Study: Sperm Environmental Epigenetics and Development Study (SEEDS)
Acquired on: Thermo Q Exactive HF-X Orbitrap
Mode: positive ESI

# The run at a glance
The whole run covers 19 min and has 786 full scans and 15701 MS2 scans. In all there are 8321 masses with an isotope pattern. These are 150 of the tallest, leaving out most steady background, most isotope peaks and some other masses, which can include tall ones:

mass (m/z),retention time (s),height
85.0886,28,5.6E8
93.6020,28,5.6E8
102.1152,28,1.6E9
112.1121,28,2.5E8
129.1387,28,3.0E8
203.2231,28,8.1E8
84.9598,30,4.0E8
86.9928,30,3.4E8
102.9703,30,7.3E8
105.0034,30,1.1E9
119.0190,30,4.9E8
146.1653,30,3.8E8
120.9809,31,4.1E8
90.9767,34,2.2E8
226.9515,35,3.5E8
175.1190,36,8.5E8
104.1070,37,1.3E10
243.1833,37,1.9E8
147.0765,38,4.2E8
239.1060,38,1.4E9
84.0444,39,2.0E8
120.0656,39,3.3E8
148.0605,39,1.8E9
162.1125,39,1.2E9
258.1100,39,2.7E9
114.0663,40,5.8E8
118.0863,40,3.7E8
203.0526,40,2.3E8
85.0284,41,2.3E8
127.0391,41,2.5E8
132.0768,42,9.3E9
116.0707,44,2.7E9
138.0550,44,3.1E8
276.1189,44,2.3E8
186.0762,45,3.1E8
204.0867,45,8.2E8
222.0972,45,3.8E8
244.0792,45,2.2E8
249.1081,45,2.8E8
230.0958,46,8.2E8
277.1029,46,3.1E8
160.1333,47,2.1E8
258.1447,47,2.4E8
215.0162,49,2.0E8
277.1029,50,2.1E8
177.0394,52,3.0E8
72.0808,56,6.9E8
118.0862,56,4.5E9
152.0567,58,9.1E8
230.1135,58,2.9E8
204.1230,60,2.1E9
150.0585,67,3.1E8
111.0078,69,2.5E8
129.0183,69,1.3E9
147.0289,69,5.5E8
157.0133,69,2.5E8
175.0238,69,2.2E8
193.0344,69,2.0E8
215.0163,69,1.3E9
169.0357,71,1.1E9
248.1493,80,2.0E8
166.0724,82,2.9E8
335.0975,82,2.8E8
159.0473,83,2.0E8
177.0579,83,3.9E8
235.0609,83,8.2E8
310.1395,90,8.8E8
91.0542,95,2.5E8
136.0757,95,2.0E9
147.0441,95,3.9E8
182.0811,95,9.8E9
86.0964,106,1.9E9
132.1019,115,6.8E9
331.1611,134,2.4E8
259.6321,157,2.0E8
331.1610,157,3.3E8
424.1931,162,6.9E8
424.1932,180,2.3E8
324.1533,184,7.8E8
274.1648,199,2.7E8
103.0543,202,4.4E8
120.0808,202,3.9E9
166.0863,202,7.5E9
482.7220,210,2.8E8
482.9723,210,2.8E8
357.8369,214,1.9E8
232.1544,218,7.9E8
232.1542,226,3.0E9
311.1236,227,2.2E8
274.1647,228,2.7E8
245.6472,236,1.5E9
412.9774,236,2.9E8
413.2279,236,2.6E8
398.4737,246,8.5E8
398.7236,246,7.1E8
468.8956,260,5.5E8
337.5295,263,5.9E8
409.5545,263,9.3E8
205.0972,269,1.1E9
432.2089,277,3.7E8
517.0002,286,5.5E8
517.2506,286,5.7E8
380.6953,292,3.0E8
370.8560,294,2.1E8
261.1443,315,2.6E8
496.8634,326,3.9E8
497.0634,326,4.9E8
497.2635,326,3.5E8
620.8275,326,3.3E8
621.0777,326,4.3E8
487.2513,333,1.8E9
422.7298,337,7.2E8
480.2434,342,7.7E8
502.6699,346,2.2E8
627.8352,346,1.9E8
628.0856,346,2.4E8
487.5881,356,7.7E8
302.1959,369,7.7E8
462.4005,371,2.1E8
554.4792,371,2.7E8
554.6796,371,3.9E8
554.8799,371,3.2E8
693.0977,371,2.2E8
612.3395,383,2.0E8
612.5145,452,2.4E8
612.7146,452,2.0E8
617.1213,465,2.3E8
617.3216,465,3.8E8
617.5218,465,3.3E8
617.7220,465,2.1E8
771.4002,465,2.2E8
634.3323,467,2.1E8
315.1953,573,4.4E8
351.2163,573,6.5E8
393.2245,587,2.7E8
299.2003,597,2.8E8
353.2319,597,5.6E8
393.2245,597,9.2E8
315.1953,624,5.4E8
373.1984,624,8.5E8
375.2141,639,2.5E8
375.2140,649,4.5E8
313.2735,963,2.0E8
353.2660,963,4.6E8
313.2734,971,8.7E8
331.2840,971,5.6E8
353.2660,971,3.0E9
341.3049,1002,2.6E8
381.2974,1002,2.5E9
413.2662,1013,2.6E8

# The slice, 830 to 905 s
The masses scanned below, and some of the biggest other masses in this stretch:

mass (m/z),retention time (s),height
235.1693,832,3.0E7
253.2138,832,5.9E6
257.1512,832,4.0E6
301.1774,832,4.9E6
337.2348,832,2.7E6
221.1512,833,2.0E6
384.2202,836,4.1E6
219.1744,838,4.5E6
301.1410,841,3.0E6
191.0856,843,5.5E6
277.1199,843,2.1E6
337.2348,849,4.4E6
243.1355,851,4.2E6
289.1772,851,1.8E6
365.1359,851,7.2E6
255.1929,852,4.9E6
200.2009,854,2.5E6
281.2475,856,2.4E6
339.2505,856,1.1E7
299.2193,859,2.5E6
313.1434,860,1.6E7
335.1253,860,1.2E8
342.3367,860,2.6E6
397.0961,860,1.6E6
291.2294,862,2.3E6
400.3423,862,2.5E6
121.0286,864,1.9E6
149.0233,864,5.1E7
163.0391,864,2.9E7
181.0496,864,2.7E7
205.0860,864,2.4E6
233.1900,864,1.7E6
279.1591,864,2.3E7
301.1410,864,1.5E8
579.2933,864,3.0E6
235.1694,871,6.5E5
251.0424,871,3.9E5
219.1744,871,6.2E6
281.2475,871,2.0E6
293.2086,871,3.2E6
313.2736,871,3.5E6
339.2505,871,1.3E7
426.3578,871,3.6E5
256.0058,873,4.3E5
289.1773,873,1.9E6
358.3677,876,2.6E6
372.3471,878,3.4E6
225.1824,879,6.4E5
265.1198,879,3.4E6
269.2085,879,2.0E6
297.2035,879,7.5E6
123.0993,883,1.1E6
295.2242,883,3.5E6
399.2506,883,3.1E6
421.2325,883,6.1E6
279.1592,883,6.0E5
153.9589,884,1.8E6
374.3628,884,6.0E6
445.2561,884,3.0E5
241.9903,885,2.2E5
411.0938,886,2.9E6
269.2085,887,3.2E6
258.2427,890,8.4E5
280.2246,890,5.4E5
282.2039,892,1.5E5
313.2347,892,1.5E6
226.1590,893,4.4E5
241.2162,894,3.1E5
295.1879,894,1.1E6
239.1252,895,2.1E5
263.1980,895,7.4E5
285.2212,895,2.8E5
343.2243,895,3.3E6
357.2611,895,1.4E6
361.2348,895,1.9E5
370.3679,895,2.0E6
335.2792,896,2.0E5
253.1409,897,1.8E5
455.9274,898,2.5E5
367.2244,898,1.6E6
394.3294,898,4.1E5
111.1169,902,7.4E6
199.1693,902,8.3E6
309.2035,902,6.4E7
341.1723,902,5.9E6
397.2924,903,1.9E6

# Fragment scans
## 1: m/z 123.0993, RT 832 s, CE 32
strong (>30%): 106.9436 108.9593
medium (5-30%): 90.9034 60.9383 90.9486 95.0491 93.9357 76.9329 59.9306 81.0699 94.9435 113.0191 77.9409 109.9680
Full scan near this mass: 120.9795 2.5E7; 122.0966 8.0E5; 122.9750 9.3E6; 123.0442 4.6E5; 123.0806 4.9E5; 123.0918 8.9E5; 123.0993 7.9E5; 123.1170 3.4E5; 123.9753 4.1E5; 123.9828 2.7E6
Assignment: Not annotated. The spectrum may be mixed.

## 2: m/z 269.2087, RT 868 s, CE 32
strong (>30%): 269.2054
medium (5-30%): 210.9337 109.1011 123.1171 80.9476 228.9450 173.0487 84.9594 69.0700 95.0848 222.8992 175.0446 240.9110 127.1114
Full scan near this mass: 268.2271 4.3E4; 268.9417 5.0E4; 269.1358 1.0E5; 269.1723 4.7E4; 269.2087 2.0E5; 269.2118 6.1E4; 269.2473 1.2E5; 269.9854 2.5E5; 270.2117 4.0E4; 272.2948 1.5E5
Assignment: Low-mass fragments fit 69.0700 C5H9+. The spectrum may be mixed.

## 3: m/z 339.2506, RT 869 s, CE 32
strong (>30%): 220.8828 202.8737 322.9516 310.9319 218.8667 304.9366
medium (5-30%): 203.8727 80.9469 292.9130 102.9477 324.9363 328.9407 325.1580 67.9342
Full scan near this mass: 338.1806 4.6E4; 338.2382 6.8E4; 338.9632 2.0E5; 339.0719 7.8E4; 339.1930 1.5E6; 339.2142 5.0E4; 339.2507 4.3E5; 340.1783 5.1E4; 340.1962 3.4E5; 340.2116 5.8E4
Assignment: Composition C18H36NaO4+; not identified further. This ion alone may not settle the call. The spectrum may be mixed.

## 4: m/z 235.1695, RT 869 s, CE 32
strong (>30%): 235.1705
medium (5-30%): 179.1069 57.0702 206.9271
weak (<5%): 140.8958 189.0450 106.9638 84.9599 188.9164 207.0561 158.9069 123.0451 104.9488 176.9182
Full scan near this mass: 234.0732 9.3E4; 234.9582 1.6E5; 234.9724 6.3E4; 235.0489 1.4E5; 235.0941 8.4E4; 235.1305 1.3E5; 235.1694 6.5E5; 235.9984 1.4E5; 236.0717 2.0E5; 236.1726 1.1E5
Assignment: C15H23O2+; most likely C15H22O2 as [M+H]+. No structure assigned. The spectrum may be mixed.

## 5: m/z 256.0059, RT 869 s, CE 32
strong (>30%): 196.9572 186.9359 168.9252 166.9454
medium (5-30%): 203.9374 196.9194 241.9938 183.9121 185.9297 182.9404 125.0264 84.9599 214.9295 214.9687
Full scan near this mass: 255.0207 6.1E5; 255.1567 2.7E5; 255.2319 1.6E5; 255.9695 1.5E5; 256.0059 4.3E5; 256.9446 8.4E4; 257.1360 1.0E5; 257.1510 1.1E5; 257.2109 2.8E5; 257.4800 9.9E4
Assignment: Reads as inorganic or metal-containing ion. (p = 0.80)

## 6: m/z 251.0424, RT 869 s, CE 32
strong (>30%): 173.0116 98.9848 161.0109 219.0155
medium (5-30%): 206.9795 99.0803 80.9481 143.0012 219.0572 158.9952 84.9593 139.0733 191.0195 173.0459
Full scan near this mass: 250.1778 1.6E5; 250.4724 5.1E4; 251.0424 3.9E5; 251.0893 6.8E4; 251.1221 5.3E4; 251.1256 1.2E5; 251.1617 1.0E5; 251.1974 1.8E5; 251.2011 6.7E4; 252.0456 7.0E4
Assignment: Reads as metal adduct ion. (p = 0.53) The spectrum may be mixed.

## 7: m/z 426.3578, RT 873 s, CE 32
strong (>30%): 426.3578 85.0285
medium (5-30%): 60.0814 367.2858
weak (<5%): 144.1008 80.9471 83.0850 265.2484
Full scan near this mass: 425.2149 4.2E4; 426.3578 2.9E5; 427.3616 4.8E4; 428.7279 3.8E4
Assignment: acylcarnitine; CAR 18:1; C25H47NO4; [M+H]+. Double-bond position and branching are not determined.
Fragment ions:
426.3578 C25H48NO4+ (precursor)
367.2858 C22H39O4+
85.0285 C4H5O2+
60.0814 C3H10N+

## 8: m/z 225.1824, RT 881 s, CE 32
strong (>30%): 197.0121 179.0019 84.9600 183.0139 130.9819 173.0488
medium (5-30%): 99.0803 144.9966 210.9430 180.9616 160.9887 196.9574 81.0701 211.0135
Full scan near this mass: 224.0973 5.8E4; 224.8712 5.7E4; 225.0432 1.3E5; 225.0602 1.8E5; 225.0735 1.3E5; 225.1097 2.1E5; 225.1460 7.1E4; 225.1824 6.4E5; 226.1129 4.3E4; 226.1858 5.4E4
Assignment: Not annotated. The spectrum may be mixed.

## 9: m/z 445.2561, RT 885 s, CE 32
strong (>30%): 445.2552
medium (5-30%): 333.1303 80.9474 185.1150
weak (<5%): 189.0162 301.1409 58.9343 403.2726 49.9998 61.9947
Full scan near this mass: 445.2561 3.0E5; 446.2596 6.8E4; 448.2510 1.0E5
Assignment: C24H38NaO6+; most likely C24H38O6 as [M+Na]+. No structure assigned. (p = 0.94).
Fragment ions:
445.2552 C24H38NaO6+ (precursor)
333.1303 C16H22NaO6+
301.1409 C16H22NaO4+
189.0162 C8H6NaO4+
185.1150 C8H18NaO3+

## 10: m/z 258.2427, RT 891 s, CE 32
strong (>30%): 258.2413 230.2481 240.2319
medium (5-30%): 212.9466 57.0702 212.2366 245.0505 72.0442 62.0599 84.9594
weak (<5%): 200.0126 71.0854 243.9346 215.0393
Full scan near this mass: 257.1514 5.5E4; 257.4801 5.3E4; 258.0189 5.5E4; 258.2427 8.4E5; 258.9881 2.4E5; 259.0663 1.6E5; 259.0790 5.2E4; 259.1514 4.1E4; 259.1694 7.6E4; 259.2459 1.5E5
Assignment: Formula candidates: C15H32NO2+ 0.95. If right, neutral C15H31NO2, [M+H]+. If C15H32NO2+: fragment formulas: 240.2319 C15H30NO+, 230.2481 C14H32NO+, 212.2366 C14H30N+, 72.0442 C3H6NO+, 71.0854 C5H11+, 62.0599 C2H8NO+, 57.0702 C4H9+. Mass differences fit H2O to 240.2319, CO to 230.2481.

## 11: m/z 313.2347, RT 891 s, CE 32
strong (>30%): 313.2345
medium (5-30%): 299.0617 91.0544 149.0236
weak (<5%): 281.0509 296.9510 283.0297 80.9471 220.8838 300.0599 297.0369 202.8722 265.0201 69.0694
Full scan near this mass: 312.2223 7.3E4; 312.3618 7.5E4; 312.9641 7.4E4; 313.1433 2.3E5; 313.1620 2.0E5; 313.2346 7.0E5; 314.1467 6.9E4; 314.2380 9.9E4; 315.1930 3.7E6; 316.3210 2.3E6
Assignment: Low-mass fragments fit 91.0544 C7H7+, 69.0694 C5H9+. Possible markers: 91.0544 (benzyl or tropylium). The spectrum may be mixed.

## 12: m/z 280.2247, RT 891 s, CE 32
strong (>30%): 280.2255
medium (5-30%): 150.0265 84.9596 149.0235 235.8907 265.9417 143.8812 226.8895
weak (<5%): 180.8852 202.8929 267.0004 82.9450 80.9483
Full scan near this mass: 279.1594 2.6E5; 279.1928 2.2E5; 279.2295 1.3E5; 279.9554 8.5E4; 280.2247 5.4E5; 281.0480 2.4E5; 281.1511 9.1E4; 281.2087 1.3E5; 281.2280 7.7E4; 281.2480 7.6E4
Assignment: Composition C15H31NNaO2+; not identified further. This ion alone may not settle the call.

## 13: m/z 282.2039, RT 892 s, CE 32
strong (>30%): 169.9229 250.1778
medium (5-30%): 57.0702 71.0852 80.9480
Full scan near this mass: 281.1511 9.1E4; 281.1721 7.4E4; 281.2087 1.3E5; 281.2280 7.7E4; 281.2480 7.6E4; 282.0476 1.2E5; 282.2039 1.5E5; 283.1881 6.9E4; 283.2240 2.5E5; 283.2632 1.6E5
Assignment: Mass differences fit CH4O to 250.1778. Low-mass fragments fit 71.0852 C5H11+, 57.0702 C4H9+. The spectrum may be mixed.

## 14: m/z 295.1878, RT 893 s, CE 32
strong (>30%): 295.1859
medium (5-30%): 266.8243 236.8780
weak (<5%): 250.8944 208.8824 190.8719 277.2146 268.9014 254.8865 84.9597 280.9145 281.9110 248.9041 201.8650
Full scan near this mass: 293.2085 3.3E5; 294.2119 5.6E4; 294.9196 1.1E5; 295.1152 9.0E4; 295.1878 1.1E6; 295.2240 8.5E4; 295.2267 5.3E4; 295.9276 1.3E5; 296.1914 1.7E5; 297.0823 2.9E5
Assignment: Reads as inorganic or metal-containing ion. (p = 0.80)

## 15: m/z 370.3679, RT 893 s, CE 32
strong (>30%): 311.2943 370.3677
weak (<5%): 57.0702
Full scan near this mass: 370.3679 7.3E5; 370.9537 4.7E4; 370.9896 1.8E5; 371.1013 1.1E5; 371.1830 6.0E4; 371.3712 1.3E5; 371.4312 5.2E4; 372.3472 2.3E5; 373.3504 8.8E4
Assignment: Likely Choline stearate, CCCCCCCCCCCCCCCCCC(=O)OCC[N+](C)(C)C or a close isomer (C23H48NO2, [M]+). (p = 0.79).
Fragment ions:
370.3677 C23H48NO2+ (precursor)
311.2943 C20H39O2+

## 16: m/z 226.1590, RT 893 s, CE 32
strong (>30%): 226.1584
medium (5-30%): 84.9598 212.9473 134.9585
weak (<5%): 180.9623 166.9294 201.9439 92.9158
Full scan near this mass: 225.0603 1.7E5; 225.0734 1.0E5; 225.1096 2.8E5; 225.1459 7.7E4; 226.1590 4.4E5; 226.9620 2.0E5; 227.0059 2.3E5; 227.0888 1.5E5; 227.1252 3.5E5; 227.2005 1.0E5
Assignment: Composition C16H20N+; not identified further. This scan alone may not settle the call.

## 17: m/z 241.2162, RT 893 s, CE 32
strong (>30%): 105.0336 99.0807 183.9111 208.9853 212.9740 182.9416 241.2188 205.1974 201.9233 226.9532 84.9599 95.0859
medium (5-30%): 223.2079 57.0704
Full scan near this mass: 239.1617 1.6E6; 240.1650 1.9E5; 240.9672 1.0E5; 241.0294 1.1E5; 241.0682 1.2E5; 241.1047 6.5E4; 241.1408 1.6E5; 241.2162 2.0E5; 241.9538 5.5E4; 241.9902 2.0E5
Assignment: C15H29O2+; most likely C15H28O2 as [M+H]+. No structure assigned. The spectrum may be mixed.

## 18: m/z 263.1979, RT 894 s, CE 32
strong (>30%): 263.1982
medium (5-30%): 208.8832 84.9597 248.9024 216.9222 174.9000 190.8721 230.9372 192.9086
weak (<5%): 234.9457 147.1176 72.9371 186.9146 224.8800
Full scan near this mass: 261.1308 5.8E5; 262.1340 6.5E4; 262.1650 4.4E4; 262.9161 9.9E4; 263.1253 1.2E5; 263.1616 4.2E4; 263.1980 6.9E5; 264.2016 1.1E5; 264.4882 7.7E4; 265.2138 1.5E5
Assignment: Appears at about the same time as scan 17, and together they fit one molecule, C15H28O2, as [M+H]+ there and [M+Na]+ here. So this ion is probably C15H28NaO2+.

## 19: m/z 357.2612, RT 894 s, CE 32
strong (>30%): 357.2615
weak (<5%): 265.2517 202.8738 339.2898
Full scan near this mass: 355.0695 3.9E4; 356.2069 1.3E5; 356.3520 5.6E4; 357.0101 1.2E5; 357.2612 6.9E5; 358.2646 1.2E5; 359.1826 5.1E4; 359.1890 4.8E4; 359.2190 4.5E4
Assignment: Composition C18H38NaO5+; not identified further. This ion alone may not settle the call.

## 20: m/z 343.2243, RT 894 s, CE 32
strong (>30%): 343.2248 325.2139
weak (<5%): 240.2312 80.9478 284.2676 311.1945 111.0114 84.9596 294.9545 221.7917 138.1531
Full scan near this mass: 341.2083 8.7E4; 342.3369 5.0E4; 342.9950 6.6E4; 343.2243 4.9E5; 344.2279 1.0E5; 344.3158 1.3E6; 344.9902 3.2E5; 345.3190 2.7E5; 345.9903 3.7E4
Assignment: Ion formula probably C20H32NaO3+. This scan alone may not settle the call. (p = 0.84).
Fragment ions:
343.2248 C20H32NaO3+ (precursor)
325.2139 C20H30NaO2+

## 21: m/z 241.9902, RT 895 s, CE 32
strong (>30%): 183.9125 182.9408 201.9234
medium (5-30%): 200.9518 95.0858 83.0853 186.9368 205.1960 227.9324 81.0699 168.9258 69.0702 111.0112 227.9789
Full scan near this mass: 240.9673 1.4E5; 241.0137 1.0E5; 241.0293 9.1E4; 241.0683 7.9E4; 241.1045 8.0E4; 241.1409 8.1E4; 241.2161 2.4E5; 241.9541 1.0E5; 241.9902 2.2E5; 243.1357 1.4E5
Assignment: Reads as inorganic or metal-containing ion. (p = 0.80)

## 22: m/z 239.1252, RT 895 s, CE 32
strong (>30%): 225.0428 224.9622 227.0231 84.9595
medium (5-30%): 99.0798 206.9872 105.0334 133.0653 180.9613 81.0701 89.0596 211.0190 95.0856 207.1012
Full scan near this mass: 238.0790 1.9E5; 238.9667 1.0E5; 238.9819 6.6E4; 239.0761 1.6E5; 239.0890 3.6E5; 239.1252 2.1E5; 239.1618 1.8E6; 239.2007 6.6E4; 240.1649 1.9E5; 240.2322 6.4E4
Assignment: Reads as metal adduct ion. (p = 0.93) The spectrum may be mixed.

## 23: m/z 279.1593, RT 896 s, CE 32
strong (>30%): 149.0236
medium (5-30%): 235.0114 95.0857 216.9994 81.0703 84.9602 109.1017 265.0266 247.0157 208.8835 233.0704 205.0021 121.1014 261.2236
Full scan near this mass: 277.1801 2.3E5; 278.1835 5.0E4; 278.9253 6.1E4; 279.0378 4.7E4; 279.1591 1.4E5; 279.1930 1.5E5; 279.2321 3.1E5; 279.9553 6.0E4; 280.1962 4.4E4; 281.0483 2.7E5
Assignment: C16H23O4+; most likely C16H22O4 as [M+H]+. No structure assigned. (p = 0.72) Likely class: Benzene and substituted derivatives. The spectrum may be mixed.
Fragment ions:
149.0236 C8H5O3+
121.1014 C9H13+
109.1017 C8H13+
95.0857 C7H11+
81.0703 C6H9+
Chance of each structure for C16H22O4 [M+H]+:
Dibutyl phthalate, CCCCOC(=O)c1ccccc1C(=O)OCCCC 0.10
Diisobutyl phthalate, CC(C)COC(=O)c1ccccc1C(=O)OCC(C)C 0.06
Octyl hydrogen phthalate, CCCCCCCCOC(=O)c1ccccc1C(=O)O 0.03
not listed 0.81

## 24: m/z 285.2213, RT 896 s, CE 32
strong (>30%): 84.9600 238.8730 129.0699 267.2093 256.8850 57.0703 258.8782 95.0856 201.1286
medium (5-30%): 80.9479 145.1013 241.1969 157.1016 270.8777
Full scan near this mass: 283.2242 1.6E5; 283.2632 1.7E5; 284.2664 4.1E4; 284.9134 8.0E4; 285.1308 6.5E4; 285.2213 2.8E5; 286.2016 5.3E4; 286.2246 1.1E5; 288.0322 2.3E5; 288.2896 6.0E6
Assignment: Low-mass fragments fit 157.1016 C12H13+, 145.1013 C11H13+, 129.0699 C10H9+, 95.0856 C7H11+, 57.0703 C4H9+.

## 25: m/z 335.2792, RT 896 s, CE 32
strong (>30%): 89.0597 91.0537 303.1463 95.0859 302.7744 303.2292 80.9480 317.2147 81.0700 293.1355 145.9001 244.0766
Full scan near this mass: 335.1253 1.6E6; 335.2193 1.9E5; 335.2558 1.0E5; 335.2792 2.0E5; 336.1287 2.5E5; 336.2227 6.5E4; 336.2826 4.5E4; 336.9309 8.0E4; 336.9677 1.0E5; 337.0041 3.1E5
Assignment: Composition C18H39O5+; not identified further. This scan alone may not settle the call. The spectrum may be mixed.

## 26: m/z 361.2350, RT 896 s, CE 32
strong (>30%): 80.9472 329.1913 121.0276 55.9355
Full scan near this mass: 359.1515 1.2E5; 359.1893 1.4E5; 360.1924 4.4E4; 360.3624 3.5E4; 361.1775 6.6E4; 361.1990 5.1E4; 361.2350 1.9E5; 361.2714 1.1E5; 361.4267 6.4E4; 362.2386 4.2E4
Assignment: Composition C20H34NaO4+; not identified further. This ion alone may not settle the call. The spectrum may be mixed.

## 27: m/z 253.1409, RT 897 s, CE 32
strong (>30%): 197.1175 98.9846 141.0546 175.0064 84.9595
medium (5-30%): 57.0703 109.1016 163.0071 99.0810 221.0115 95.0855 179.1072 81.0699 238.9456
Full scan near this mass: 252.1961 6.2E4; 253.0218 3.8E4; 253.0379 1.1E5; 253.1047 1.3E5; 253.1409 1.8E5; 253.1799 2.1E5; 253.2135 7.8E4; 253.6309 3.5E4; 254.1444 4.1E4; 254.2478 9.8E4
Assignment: Formula candidates: C12H22NaO4+ 0.16. Low-mass fragments fit 109.1016 C8H13+, 99.0810 C6H11O+, 95.0855 C7H11+, 81.0699 C6H9+, 57.0703 C4H9+. The spectrum may be mixed.

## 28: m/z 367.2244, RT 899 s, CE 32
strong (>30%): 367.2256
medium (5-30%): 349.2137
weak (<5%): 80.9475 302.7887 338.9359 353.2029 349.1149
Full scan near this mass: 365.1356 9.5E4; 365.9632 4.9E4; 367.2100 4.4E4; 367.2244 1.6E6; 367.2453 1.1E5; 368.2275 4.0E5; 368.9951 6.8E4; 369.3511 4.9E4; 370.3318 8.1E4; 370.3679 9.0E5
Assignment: Ion formula probably C22H32NaO3+. (p = 0.53).
Fragment ions:
367.2256 C22H32NaO3+ (precursor)
349.2137 C22H30NaO2+

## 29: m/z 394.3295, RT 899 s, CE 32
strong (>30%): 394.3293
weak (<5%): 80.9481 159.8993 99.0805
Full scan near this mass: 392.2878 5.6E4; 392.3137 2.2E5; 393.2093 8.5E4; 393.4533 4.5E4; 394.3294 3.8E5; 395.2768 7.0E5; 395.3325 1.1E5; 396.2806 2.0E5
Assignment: Composition C22H45NNaO3+; not identified further. This ion alone may not settle the call.

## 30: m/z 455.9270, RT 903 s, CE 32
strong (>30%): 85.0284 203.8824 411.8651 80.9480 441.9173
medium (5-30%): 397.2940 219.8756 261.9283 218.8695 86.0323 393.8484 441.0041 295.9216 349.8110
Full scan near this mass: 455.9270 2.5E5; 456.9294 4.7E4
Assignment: Reads as inorganic or metal-containing ion. (p = 0.80)

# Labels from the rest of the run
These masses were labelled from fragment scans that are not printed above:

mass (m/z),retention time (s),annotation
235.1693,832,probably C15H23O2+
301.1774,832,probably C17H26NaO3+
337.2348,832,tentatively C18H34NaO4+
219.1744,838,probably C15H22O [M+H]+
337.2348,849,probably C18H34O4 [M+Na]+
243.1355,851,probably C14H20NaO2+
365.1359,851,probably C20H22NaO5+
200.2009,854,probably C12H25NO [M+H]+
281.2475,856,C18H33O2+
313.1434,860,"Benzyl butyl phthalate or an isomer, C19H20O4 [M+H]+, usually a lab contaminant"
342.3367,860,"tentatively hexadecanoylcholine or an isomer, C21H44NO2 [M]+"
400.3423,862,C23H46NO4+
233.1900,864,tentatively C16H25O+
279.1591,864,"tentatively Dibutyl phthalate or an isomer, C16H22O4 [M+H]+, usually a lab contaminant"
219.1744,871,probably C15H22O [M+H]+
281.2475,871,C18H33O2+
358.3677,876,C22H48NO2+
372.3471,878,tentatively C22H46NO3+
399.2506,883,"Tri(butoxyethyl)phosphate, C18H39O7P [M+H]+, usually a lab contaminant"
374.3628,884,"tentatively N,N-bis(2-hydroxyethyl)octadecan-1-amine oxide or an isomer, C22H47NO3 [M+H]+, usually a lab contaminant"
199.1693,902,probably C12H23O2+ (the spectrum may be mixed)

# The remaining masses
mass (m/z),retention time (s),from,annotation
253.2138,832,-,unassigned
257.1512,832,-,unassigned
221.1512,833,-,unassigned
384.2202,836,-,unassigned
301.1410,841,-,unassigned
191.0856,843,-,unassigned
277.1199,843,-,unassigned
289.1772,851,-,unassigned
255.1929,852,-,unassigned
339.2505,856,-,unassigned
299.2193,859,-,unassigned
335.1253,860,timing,"probably [M+Na]+ of the molecule that gives 313.1434 (Benzyl butyl phthalate or an isomer), usually a lab contaminant"
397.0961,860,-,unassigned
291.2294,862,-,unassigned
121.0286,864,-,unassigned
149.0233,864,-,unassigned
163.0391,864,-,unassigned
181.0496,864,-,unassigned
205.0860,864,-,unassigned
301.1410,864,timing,"probably [M+Na]+ of the molecule that gives 279.1591 (tentatively Dibutyl phthalate or an isomer), usually a lab contaminant"
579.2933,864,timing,"probably [2M+Na]+ of the molecule that gives 279.1591 (tentatively Dibutyl phthalate or an isomer), usually a lab contaminant"
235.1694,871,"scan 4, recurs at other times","probably C15H22O2 [M+H]+ (the spectrum may be mixed) (perhaps background, or a peak's tail)"
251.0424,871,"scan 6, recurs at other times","probably a metal adduct ion (perhaps background, or a peak's tail)"
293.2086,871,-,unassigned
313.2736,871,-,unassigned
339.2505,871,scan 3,probably C18H36NaO4+ (the spectrum may be mixed)
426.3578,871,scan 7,"CAR 18:1, C25H47NO4 [M+H]+"
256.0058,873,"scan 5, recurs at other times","probably an inorganic or metal-containing ion (perhaps background, or a peak's tail)"
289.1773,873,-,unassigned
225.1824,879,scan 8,unassigned
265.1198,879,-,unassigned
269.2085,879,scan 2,unassigned
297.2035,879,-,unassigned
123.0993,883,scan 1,unassigned
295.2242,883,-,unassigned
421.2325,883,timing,"probably [M+Na]+ of the molecule that gives 399.2506 (Tri(butoxyethyl)phosphate), usually a lab contaminant"
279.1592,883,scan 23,probably C16H22O4 [M+H]+ (the spectrum may be mixed)
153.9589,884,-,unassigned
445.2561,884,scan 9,probably C24H38O6 [M+Na]+
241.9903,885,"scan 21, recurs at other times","probably an inorganic or metal-containing ion (perhaps background, or a peak's tail)"
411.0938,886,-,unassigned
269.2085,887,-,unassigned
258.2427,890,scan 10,unassigned
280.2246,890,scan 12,probably C15H31NNaO2+
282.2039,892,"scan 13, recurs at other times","unassigned (perhaps background, or a peak's tail)"
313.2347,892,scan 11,unassigned
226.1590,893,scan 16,probably C16H20N+
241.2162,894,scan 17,probably C15H28O2 [M+H]+ (the spectrum may be mixed)
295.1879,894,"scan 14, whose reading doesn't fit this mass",unassigned
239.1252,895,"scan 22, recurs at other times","probably a metal adduct ion (perhaps background, or a peak's tail)"
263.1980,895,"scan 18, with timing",probably [M+Na]+ of the molecule that gives 241.2162 (C15H28O2)
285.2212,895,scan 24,unassigned
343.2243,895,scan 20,tentatively C20H32NaO3+
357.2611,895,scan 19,probably C18H38NaO5+
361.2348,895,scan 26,probably C20H34NaO4+ (the spectrum may be mixed)
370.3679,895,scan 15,"likely Choline stearate or an isomer, C23H48NO2 [M]+"
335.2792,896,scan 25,probably C18H39O5+ (the spectrum may be mixed)
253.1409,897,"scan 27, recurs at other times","unassigned (perhaps background, or a peak's tail)"
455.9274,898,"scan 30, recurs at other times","probably an inorganic or metal-containing ion (perhaps background, or a peak's tail)"
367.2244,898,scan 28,tentatively C22H32NaO3+
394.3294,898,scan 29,probably C22H45NNaO3+
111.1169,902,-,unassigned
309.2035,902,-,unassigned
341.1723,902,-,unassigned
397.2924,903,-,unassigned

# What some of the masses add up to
- At 860 s, 2 masses probably come from one molecule, Benzyl butyl phthalate or an isomer (C19H20O4), usually a lab contaminant: 313.1434 [M+H]+ and 335.1253 [M+Na]+.
- At 864 s, 3 masses probably come from one molecule, tentatively Dibutyl phthalate or an isomer (C16H22O4), usually a lab contaminant: 279.1591 [M+H]+, 301.1410 [M+Na]+ and 579.2933 [2M+Na]+.
- At 883 s, 2 masses probably come from one molecule, Tri(butoxyethyl)phosphate (C18H39O7P), usually a lab contaminant: 399.2506 [M+H]+ and 421.2325 [M+Na]+.
- At 894 s, 2 masses probably come from one molecule, C15H28O2: 241.2162 [M+H]+ and 263.1980 [M+Na]+.